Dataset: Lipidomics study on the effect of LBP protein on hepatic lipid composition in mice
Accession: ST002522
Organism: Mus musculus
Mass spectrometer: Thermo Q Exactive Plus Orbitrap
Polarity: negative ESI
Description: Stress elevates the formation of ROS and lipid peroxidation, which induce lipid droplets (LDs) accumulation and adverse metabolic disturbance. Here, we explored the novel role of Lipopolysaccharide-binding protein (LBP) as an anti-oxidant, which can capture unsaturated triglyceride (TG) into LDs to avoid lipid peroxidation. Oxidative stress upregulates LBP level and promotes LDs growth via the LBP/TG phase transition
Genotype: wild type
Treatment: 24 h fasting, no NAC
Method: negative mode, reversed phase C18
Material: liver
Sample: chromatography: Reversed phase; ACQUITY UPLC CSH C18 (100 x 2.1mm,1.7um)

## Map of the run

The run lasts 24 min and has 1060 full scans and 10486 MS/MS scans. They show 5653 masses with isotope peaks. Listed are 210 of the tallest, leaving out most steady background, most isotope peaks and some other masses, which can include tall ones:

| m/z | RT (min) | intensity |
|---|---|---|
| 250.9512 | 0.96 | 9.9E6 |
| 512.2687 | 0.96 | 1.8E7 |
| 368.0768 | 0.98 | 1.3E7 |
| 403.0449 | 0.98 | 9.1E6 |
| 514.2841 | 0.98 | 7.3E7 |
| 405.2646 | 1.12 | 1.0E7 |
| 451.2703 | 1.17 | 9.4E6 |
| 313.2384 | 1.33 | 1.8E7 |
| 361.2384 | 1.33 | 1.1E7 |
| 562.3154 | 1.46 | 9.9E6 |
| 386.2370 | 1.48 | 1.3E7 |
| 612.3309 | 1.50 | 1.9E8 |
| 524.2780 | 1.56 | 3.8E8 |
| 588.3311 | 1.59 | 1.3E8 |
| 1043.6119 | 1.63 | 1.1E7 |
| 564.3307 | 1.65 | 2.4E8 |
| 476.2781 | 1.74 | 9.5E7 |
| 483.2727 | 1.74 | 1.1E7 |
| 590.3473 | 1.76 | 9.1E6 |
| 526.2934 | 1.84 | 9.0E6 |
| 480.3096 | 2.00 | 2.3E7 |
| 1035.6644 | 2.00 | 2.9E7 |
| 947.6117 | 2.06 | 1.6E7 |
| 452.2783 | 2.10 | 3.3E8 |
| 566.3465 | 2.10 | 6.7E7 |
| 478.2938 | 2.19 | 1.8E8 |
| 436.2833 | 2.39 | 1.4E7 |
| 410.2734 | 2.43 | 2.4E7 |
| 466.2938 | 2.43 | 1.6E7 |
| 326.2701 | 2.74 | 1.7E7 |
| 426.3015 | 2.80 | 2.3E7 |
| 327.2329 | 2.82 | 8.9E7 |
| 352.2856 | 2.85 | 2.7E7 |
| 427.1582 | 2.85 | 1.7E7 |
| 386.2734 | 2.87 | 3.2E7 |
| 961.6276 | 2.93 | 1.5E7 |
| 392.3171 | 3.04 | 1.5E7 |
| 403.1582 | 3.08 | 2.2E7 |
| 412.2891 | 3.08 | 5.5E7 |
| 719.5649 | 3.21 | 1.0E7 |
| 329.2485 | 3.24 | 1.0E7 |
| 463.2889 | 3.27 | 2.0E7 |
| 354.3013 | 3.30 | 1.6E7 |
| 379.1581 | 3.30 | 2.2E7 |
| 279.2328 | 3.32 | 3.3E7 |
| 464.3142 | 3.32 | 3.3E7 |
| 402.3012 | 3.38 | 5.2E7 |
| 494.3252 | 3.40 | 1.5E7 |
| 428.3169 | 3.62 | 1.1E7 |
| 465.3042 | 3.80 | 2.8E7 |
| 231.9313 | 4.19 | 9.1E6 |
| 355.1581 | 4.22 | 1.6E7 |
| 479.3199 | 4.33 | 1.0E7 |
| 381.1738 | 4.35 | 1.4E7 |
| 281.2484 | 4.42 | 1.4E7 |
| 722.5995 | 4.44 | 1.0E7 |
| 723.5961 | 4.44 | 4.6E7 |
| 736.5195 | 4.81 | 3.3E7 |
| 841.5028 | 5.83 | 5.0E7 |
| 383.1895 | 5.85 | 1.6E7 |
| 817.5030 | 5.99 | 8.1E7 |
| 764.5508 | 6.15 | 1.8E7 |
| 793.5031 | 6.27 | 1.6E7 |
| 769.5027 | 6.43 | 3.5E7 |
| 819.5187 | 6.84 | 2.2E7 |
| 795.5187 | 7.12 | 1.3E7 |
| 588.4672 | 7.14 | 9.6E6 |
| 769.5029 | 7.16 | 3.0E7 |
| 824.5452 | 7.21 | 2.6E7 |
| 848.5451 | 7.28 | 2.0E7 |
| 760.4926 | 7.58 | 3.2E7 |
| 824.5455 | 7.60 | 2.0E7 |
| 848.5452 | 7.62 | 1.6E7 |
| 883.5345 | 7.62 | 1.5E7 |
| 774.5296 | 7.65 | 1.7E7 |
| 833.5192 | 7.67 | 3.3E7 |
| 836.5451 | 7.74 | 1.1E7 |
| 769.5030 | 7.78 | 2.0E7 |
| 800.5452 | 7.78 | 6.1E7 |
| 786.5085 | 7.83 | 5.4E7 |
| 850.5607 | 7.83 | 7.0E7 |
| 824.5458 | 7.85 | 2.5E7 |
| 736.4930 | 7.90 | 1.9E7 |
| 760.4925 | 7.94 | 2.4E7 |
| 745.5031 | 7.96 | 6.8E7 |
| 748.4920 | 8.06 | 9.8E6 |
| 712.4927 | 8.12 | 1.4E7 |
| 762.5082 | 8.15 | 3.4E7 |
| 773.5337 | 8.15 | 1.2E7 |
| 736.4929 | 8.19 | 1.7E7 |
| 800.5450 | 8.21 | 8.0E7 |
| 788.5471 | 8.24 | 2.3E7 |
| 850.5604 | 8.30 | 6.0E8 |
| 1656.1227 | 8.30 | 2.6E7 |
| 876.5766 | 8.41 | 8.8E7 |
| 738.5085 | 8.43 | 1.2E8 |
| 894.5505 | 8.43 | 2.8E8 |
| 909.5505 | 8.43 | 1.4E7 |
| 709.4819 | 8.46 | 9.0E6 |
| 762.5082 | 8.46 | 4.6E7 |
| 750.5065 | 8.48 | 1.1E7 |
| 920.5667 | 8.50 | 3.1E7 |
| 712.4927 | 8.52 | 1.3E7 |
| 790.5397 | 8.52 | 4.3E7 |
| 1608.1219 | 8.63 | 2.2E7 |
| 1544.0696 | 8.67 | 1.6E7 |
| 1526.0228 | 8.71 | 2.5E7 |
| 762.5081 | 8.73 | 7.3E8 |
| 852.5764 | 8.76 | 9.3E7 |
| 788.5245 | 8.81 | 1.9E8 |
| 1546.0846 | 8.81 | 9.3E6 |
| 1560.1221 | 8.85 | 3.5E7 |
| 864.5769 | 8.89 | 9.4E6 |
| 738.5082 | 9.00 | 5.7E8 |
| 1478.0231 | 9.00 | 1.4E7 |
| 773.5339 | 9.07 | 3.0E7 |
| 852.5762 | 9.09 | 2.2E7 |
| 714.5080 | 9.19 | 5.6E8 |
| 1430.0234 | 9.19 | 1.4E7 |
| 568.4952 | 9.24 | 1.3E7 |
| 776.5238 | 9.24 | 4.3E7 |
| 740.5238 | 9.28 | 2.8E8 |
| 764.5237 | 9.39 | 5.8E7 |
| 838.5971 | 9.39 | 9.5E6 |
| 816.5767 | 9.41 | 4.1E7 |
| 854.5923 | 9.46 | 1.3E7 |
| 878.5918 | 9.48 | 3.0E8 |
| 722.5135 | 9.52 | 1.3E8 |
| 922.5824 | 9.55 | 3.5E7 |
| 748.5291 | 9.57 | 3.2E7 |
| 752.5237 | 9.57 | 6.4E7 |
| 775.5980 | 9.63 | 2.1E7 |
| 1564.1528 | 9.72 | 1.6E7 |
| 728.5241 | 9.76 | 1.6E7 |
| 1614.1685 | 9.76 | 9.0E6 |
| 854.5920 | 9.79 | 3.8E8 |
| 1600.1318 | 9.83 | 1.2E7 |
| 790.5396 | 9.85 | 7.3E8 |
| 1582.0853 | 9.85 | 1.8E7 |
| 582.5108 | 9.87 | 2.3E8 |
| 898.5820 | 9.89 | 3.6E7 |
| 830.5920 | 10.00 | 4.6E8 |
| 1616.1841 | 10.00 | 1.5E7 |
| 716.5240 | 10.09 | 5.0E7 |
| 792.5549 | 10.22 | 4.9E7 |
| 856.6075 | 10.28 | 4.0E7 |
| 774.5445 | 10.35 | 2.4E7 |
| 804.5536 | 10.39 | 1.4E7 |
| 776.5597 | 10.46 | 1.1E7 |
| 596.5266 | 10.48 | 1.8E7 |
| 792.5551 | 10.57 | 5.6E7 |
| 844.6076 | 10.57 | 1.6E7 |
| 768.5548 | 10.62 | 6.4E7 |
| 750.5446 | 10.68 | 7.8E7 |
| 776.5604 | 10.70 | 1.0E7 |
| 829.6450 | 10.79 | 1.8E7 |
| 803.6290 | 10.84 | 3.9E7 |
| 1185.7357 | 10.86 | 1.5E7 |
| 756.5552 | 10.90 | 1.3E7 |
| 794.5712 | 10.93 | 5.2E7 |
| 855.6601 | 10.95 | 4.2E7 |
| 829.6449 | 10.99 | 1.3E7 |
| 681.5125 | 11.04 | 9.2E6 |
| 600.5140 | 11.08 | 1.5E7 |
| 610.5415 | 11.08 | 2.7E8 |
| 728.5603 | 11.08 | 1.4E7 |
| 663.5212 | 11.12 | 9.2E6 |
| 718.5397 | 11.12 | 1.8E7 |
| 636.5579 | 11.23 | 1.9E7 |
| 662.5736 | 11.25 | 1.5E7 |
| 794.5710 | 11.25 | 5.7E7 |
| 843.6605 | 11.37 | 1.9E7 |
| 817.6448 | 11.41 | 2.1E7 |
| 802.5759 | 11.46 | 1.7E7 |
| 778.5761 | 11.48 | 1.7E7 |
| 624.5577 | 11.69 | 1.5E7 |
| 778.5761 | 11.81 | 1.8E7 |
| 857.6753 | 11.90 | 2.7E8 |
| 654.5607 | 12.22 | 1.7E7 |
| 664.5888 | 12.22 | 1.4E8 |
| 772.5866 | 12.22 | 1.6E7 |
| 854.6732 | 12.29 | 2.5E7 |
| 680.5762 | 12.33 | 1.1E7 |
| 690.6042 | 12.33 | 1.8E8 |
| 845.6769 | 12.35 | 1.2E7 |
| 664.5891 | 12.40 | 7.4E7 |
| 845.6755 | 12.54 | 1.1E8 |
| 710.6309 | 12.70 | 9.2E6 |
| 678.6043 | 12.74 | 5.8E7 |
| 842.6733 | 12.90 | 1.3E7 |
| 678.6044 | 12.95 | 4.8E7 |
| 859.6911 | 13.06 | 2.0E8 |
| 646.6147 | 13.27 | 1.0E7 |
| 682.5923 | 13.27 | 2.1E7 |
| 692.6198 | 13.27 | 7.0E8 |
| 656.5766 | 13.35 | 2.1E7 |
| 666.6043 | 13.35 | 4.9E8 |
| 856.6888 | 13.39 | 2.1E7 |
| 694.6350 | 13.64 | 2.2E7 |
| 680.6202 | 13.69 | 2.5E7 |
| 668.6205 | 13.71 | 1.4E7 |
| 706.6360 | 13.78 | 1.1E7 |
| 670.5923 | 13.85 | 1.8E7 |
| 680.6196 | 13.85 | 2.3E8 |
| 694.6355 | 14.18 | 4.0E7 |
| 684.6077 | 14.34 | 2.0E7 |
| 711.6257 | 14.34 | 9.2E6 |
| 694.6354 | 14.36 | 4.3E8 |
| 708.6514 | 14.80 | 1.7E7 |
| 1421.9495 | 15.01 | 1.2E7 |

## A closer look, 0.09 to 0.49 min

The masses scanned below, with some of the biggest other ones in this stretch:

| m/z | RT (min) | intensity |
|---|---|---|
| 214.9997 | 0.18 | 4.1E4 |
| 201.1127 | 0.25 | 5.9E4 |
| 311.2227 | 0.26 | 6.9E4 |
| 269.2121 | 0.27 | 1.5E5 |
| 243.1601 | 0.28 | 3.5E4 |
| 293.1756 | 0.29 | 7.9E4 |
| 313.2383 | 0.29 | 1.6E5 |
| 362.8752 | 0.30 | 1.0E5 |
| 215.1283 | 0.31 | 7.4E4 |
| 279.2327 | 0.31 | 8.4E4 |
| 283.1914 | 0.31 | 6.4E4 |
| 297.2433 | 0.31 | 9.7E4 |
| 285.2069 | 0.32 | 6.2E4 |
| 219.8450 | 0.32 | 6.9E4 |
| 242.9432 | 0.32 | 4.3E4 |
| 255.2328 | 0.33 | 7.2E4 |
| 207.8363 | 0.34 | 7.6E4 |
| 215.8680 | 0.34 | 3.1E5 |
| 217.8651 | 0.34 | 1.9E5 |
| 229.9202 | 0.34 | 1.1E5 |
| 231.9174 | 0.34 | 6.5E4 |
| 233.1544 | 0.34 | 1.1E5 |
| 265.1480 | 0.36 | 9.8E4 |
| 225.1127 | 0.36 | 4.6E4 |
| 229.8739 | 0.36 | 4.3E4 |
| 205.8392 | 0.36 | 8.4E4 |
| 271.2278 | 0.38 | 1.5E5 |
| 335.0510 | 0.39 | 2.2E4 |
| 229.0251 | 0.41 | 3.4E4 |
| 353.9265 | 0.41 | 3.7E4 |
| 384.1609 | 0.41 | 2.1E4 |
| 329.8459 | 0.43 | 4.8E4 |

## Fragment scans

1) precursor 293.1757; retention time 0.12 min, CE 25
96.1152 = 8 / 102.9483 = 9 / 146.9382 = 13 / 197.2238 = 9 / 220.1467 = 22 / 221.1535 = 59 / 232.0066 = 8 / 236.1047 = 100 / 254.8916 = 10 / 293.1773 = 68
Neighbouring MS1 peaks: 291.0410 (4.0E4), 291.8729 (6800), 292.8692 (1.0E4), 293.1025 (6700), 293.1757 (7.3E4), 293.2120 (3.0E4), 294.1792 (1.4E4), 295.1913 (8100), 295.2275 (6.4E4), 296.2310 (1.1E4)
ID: C17H25O4-; most likely C17H26O4 as [M-H]-. No structure assigned.
Ranked candidates for C17H26O4 [M-H]-:
- 36% CC(C)(C)C1=CC(O)(CCC(=O)O)C=C(C(C)(C)C)C1=O
- 4% CCOC(=O)C1=CC(O)(C(C)(C)C)C(=O)C(C(C)(C)C)=C1
- 4% (3,5-ditert-butyl-4-hydroxyphenyl) 3-hydroxypropanoate, CC(C)(C)c1cc(OC(=O)CCO)cc(C(C)(C)C)c1O
- 56% none of these

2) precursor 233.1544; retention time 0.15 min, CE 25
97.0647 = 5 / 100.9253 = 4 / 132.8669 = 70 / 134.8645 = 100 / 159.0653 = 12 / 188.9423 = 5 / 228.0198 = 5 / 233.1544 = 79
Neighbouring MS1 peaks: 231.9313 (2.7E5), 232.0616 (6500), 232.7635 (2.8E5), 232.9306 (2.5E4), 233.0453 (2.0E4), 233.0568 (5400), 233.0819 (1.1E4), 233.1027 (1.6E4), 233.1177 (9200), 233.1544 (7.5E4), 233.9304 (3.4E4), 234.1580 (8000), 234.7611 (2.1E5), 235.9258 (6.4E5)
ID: Reads as inorganic or metal-containing ion. The spectrum may be mixed.

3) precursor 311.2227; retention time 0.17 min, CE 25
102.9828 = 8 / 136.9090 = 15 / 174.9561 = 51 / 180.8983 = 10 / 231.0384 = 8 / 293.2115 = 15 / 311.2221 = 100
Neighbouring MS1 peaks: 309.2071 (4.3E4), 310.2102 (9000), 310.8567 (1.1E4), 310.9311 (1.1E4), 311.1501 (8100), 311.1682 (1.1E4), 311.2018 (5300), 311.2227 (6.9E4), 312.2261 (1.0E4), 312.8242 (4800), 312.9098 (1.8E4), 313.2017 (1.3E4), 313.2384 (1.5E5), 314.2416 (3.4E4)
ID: Precursor loses H2O to 293.2115. Tentative composition C18H31O4-. This scan alone may not settle the call.

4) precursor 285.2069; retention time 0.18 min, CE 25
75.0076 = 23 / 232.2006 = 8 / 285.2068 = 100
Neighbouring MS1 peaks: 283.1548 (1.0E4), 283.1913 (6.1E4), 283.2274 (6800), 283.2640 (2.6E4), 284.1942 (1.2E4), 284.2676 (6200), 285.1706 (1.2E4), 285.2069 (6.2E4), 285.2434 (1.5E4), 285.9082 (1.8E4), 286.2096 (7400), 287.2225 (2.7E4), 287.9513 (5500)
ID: Tentative composition C16H29O4-. This scan alone may not settle the call.

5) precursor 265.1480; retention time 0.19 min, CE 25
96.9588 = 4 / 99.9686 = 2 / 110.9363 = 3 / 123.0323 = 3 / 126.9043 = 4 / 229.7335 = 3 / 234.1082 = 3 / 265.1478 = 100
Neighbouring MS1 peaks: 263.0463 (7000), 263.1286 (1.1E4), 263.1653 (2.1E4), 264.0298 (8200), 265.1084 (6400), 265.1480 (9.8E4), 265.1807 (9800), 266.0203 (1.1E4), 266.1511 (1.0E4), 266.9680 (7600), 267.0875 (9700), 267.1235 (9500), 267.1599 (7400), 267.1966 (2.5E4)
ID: Reads as inorganic or metal-containing ion. This scan alone may not settle the call.

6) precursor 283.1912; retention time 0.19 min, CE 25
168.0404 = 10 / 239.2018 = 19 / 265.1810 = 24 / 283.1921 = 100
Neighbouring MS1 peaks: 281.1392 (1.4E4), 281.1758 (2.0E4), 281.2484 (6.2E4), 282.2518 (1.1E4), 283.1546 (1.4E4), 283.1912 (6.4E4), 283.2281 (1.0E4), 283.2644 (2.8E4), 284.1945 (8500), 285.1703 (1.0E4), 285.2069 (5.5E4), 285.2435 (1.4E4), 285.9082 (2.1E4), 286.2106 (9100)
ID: Precursor loses H2O to 265.1810, CO2 to 239.2018. Tentative composition C16H27O4-.

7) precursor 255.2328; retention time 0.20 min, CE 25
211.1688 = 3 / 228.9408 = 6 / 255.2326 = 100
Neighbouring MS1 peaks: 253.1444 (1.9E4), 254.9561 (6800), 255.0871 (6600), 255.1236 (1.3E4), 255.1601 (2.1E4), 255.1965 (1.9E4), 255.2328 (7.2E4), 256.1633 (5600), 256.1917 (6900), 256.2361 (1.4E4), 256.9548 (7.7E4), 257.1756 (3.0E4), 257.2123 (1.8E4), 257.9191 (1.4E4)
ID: Tentative composition C16H31O2-. This scan alone may not settle the call.

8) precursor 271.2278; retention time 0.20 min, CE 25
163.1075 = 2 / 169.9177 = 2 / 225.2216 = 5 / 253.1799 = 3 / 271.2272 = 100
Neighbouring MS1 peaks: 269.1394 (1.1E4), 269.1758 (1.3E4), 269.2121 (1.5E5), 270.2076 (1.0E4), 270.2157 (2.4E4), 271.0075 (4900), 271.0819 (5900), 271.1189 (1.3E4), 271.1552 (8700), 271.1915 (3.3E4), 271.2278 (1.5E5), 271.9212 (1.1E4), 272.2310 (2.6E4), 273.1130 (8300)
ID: Precursor loses CH2O2 to 225.2216. The ion is C16H31O3-.

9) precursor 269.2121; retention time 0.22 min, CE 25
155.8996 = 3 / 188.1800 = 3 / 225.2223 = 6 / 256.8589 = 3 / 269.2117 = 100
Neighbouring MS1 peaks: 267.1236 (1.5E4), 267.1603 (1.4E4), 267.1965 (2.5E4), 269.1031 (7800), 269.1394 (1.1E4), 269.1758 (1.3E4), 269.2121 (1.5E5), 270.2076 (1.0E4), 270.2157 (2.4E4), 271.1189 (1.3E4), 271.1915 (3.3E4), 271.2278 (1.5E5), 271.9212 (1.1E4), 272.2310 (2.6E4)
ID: Precursor loses CO2 to 225.2223. Tentative composition C16H29O3-.

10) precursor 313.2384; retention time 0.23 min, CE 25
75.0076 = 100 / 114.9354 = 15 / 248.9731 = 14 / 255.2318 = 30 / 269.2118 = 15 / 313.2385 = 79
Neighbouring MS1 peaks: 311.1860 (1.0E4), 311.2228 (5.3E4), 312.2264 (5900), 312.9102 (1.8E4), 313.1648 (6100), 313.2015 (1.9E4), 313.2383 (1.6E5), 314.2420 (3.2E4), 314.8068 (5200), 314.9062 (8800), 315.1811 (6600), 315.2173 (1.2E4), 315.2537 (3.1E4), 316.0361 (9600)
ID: Tentative composition C18H33O4-. This scan alone may not settle the call.

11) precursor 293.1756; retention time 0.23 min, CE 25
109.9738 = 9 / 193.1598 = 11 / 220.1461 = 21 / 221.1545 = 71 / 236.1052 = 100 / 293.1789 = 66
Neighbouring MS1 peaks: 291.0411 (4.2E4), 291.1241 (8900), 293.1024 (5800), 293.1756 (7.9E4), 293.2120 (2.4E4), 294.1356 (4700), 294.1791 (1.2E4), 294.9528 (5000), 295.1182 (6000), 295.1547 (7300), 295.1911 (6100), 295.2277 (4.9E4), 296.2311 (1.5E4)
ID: Tentative formulas, best first: C17H25O4-, score 0.82.

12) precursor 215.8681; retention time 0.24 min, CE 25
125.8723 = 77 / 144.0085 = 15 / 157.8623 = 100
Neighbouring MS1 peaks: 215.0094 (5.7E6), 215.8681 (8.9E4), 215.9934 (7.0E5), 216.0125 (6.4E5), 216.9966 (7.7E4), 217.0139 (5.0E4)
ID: Reads as inorganic or metal-containing ion. This scan alone may not settle the call. The spectrum may be mixed.

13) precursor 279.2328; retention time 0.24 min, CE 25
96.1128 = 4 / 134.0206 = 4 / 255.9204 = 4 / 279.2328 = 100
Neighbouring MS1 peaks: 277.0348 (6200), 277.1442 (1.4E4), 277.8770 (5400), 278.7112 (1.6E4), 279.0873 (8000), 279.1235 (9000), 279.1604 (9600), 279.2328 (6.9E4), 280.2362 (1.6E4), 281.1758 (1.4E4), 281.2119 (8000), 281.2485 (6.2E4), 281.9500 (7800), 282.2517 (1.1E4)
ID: Tentative composition C18H31O2-.

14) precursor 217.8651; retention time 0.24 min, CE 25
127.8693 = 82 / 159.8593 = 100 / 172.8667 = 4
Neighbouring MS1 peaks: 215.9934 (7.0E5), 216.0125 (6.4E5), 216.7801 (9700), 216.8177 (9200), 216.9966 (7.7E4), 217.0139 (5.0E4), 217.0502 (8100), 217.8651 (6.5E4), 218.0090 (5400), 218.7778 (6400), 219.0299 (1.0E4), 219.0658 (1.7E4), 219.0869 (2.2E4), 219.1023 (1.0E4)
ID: Reads as inorganic or metal-containing ion.

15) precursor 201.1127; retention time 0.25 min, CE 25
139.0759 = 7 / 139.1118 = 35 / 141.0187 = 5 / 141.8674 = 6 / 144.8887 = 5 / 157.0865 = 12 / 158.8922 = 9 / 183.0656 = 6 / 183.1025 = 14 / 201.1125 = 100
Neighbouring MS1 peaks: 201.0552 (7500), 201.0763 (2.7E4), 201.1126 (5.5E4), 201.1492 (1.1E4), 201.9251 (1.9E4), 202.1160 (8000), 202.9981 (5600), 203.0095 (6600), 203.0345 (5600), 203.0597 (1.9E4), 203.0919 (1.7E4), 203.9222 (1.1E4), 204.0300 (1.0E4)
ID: Precursor loses H2O to 183.1025. The ion is C10H17O4-. This scan alone may not settle the call.

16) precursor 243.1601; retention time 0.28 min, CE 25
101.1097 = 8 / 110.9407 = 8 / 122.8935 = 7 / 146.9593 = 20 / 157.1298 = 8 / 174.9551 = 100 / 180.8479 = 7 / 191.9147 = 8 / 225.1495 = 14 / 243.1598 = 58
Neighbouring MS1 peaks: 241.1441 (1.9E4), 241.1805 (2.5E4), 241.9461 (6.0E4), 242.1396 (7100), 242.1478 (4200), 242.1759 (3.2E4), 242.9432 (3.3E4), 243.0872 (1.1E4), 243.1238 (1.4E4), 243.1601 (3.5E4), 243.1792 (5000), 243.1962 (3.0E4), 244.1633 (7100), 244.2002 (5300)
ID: Tentative composition C13H23O4-. The spectrum may be mixed.

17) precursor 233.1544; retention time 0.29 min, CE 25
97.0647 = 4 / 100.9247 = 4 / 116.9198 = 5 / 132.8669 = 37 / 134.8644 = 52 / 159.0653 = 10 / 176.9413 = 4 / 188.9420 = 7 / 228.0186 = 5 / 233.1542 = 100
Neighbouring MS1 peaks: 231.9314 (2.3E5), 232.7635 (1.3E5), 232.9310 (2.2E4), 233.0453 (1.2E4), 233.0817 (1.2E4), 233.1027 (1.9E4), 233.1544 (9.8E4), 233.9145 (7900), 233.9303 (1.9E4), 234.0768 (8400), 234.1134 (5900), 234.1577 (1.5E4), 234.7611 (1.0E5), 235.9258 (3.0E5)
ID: Reads as inorganic or metal-containing ion. The spectrum may be mixed.

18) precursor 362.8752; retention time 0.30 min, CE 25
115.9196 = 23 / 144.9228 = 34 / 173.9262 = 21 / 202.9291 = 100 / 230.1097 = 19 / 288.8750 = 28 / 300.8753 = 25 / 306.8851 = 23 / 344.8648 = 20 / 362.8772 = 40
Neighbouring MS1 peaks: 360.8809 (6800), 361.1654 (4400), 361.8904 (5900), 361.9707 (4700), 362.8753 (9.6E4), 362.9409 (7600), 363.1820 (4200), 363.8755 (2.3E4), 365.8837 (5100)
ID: Reads as inorganic or metal-containing ion.

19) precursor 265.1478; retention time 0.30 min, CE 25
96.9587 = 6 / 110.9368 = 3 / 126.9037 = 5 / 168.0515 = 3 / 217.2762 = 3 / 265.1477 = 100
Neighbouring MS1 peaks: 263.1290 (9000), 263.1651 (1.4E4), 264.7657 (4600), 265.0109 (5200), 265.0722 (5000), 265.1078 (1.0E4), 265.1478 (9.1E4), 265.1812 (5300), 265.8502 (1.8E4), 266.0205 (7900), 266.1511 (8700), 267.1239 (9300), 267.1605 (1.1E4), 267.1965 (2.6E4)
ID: Tentative composition C12H25O4S-.

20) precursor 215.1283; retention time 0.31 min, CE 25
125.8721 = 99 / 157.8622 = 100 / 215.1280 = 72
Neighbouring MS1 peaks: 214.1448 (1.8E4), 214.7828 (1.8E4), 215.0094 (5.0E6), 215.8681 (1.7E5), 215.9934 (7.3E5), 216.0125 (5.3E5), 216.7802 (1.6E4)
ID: Tentative composition C11H19O4-. This ion alone may not settle the call. The spectrum may be mixed.

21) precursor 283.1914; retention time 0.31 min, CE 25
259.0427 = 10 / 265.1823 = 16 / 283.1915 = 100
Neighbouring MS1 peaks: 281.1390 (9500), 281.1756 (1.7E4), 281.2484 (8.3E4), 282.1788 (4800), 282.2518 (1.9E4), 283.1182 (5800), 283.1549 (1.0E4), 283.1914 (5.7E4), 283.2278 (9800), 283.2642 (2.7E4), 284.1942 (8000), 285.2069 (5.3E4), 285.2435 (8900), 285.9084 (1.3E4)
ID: Tentative composition C16H27O4-. This scan alone may not settle the call.

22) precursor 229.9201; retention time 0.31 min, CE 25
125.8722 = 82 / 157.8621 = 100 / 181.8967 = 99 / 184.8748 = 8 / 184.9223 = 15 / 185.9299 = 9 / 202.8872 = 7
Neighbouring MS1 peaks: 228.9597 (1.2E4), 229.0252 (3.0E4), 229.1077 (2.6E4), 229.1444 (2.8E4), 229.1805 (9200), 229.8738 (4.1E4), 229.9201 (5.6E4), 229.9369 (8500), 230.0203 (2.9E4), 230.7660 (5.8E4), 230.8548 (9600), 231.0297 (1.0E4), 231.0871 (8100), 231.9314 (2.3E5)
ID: Reads as inorganic or metal-containing ion. The spectrum may be mixed.

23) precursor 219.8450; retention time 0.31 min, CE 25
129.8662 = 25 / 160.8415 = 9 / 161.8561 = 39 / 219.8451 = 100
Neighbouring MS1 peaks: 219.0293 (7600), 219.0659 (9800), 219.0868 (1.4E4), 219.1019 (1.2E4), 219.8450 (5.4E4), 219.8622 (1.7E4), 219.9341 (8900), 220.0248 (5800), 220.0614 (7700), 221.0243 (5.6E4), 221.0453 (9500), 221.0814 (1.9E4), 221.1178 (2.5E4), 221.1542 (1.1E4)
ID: Reads as inorganic or metal-containing ion. This scan alone may not settle the call.

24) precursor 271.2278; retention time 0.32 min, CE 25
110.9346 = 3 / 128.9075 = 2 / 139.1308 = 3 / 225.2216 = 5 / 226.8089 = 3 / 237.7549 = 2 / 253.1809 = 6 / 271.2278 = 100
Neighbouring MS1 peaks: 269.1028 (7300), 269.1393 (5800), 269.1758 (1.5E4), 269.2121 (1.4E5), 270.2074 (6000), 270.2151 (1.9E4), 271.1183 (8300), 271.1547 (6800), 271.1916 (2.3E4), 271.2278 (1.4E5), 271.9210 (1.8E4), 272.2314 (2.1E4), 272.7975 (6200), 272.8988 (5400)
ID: Precursor loses CH2O2 to 225.2216. Tentative composition C16H31O3-.

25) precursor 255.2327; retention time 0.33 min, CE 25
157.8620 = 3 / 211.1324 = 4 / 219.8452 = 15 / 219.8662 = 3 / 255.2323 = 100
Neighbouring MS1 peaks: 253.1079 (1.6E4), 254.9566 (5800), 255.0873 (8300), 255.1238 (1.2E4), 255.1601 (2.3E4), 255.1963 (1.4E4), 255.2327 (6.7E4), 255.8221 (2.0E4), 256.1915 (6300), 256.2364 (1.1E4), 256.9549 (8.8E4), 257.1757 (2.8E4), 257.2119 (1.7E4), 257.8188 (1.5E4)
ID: Tentative composition C16H31O2-.

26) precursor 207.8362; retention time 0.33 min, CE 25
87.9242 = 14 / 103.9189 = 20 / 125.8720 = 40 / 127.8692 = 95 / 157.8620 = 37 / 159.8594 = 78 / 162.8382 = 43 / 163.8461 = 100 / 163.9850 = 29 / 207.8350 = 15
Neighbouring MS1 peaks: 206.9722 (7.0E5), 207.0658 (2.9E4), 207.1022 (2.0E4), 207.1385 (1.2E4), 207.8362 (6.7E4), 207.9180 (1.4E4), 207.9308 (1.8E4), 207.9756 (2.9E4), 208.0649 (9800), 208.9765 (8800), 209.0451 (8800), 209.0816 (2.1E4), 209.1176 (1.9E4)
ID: Reads as inorganic or metal-containing ion. The spectrum may be mixed.

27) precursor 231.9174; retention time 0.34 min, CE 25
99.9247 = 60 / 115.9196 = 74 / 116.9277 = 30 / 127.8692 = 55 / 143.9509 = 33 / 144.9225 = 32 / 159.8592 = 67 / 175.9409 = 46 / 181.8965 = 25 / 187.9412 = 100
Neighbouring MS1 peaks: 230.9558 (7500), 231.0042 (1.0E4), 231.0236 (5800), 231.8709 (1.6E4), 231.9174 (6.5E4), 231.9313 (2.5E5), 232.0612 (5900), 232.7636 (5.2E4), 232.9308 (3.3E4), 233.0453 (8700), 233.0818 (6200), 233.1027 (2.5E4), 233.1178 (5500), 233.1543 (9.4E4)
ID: Reads as inorganic or metal-containing ion. The spectrum may be mixed.

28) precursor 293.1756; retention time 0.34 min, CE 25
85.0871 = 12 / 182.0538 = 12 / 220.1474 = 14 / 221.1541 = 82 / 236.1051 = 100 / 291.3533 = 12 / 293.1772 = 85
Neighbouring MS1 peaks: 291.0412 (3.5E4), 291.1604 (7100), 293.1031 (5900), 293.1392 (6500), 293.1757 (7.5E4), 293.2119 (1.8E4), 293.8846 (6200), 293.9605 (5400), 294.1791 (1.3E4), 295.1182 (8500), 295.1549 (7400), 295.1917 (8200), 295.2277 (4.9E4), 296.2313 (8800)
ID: C17H25O4-; most likely C17H26O4 as [M-H]-. No structure assigned.
Ranked candidates for C17H26O4 [M-H]-:
- 36% CC(C)(C)C1=CC(O)(CCC(=O)O)C=C(C(C)(C)C)C1=O
- 4% CCOC(=O)C1=CC(O)(C(C)(C)C)C(=O)C(C(C)(C)C)=C1
- 4% (3,5-ditert-butyl-4-hydroxyphenyl) 3-hydroxypropanoate, CC(C)(C)c1cc(OC(=O)CCO)cc(C(C)(C)C)c1O
- 56% none of these

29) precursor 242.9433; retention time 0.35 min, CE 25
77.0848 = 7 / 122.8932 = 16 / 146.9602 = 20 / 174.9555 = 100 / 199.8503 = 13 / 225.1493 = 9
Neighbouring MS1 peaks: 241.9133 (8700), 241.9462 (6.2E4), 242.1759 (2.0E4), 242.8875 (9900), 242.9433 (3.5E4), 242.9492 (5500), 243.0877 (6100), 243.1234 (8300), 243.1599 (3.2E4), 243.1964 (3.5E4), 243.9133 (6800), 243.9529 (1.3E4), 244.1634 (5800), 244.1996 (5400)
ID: Reads as inorganic or metal-containing ion. This scan alone may not settle the call. The spectrum may be mixed.

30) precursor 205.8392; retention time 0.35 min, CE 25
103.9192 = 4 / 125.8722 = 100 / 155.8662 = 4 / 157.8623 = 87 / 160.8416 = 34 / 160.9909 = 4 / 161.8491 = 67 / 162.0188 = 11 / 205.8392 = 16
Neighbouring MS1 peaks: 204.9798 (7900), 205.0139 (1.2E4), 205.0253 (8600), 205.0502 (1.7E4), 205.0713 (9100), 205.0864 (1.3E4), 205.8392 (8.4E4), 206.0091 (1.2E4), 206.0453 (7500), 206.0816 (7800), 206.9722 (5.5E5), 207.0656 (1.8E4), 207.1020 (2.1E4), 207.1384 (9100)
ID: Reads as inorganic or metal-containing ion.

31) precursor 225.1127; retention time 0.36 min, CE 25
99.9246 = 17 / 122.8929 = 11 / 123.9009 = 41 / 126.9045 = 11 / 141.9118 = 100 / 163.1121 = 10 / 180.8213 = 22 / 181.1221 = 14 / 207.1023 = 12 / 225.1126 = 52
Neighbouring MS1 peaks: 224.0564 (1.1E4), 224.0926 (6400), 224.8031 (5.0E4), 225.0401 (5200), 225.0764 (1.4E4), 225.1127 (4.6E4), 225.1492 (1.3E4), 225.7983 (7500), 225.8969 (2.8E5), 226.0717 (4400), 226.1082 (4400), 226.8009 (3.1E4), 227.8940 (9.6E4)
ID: Not annotated. The spectrum may be mixed.

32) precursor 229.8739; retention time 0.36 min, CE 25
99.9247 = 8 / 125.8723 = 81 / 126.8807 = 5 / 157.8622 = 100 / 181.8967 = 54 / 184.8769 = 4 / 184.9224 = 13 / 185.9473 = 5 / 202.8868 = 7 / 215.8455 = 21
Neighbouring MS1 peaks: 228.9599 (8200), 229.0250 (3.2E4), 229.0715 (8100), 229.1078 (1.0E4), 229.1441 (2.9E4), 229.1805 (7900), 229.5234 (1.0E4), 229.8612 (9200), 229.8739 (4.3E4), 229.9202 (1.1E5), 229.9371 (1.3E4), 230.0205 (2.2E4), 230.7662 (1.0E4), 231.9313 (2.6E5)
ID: Reads as inorganic or metal-containing ion. The spectrum may be mixed.

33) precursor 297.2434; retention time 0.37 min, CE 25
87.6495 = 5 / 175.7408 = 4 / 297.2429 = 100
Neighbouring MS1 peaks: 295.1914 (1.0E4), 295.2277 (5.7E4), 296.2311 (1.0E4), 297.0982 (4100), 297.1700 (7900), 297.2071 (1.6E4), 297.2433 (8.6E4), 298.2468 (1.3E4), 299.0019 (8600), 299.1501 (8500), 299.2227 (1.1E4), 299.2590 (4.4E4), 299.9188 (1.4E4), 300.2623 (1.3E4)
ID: Tentative composition C18H33O3-. This scan alone may not settle the call.

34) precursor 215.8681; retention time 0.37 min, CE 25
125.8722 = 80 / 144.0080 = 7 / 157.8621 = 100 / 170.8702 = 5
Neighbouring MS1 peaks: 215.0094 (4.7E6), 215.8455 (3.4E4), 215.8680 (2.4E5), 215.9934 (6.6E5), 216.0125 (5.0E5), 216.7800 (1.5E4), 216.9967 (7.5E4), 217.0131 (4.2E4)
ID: Reads as inorganic or metal-containing ion. The spectrum may be mixed.

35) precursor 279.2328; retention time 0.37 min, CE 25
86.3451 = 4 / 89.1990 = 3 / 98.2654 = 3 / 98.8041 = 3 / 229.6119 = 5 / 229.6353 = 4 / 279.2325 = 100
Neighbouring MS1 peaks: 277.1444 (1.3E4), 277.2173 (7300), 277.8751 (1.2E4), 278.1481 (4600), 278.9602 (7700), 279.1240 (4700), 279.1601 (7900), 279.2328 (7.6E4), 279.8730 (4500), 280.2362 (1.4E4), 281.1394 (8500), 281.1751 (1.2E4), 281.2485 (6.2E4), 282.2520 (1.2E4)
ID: Tentative composition C18H31O2-. This ion alone may not settle the call.

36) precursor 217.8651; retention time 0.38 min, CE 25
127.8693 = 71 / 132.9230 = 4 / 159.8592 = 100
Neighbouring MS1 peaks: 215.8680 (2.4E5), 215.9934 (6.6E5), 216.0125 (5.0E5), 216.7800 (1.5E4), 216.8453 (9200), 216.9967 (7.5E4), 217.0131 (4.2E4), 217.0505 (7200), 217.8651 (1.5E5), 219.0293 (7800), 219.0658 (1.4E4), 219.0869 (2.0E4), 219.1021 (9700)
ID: Reads as inorganic or metal-containing ion.

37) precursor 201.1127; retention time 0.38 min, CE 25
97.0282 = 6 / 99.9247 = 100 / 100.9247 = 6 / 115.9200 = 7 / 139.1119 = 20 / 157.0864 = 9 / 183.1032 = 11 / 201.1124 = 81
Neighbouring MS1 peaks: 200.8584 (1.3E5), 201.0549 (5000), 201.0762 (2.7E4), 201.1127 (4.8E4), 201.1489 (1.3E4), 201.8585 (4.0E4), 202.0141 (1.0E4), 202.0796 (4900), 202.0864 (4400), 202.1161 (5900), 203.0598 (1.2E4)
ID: The ion is C10H17O4-. This scan alone may not settle the call. The spectrum may be mixed.

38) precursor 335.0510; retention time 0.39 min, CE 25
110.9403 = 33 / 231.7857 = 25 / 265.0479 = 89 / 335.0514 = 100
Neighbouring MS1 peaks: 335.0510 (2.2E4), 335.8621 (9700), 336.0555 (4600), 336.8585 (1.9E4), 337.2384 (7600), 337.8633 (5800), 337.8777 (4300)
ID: Tentatively Bisphenol AF, Oc1ccc(C(c2ccc(O)cc2)(C(F)(F)F)C(F)(F)F)cc1 (C15H10F6O2, [M-H]-).
Ranked candidates for C15H10F6O2 [M-H]-:
- 66% Bisphenol AF, Oc1ccc(C(c2ccc(O)cc2)(C(F)(F)F)C(F)(F)F)cc1
- 5% Oc1ccccc1C(c1ccccc1O)(C(F)(F)F)C(F)(F)F
- 29% none of these

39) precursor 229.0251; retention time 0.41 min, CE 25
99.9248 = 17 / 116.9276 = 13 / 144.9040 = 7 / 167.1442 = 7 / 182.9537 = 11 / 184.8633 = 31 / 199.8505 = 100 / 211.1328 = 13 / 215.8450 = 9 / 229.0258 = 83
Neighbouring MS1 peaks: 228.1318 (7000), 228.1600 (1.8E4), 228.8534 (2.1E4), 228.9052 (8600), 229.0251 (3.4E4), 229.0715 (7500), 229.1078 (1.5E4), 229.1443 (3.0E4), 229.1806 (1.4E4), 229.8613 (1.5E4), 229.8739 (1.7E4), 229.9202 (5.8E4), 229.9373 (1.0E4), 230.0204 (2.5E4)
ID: Reads as inorganic or metal-containing ion. The spectrum may be mixed.

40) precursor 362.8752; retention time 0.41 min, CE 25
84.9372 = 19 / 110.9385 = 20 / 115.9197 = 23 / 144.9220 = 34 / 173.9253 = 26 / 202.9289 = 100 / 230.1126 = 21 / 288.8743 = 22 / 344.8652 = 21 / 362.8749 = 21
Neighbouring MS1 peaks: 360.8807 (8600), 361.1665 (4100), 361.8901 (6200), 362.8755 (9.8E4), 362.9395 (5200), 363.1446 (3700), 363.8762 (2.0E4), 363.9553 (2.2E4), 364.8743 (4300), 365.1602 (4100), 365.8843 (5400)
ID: Reads as inorganic or metal-containing ion.

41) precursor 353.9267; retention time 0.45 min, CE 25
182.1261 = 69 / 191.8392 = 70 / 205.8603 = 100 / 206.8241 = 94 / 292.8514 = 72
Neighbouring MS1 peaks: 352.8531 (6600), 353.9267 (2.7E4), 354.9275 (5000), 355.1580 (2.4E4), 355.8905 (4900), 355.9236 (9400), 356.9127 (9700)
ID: Reads as inorganic or metal-containing ion.

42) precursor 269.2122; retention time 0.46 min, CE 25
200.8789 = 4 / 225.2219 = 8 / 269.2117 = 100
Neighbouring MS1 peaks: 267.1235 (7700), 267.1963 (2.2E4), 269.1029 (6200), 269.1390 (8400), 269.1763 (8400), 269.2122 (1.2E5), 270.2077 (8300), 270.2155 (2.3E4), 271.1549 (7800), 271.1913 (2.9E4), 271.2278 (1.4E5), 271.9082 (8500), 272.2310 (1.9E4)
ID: The ion is C16H29O3-.

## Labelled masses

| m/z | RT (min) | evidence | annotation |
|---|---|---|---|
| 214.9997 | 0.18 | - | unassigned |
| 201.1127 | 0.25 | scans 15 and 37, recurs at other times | probably C10H17O4- (perhaps background, or a peak's tail) |
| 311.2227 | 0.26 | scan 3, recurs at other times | tentatively C18H31O4- (perhaps background, or a peak's tail) |
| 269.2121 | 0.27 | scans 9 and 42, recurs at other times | tentatively C16H29O3- (perhaps background, or a peak's tail) |
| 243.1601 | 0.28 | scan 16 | tentatively C13H23O4- (the spectrum may be mixed) |
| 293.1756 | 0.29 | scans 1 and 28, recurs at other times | probably C17H26O4 [M-H]- (perhaps background, or a peak's tail) |
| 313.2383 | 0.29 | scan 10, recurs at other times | tentatively C18H33O4- (perhaps background, or a peak's tail) |
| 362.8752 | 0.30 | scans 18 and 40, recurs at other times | probably an inorganic or metal-containing ion (perhaps background, or a peak's tail) |
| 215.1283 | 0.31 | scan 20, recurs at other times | tentatively C11H19O4- (the spectrum may be mixed) (perhaps background, or a peak's tail) |
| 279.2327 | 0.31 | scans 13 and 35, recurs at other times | tentatively C18H31O2- (perhaps background, or a peak's tail) |
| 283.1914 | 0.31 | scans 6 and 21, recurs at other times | tentatively C16H27O4- (perhaps background, or a peak's tail) |
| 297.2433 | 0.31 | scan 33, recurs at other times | tentatively C18H33O3- (perhaps background, or a peak's tail) |
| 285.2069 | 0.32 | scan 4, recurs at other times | tentatively C16H29O4- (perhaps background, or a peak's tail) |
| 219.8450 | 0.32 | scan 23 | probably an inorganic or metal-containing ion |
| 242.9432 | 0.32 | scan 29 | probably an inorganic or metal-containing ion |
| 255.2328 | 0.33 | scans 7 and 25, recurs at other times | tentatively C16H31O2- (perhaps background, or a peak's tail) |
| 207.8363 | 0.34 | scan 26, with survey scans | probably an isotope peak of 205.8392 |
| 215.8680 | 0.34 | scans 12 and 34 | probably an inorganic or metal-containing ion |
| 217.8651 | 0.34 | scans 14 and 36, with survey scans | probably an isotope peak of 215.8680 |
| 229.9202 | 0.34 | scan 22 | probably an inorganic or metal-containing ion |
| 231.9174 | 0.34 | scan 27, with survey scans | probably an isotope peak of 229.9202 |
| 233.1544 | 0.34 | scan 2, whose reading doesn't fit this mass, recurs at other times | unassigned (perhaps background, or a peak's tail) |
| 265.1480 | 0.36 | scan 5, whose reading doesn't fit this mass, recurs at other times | unassigned (perhaps background, or a peak's tail) |
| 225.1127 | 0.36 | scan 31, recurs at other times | unassigned (perhaps background, or a peak's tail) |
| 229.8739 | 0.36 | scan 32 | probably an inorganic or metal-containing ion |
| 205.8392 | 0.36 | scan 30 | probably an inorganic or metal-containing ion |
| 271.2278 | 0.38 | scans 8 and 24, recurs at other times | probably C16H31O3- (perhaps background, or a peak's tail) |
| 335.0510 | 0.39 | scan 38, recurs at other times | tentatively Bisphenol AF, C15H10F6O2 [M-H]-, usually a lab contaminant (perhaps background, or a peak's tail) |
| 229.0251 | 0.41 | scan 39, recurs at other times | probably an inorganic or metal-containing ion (perhaps background, or a peak's tail) |
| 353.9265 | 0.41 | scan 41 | probably an inorganic or metal-containing ion |
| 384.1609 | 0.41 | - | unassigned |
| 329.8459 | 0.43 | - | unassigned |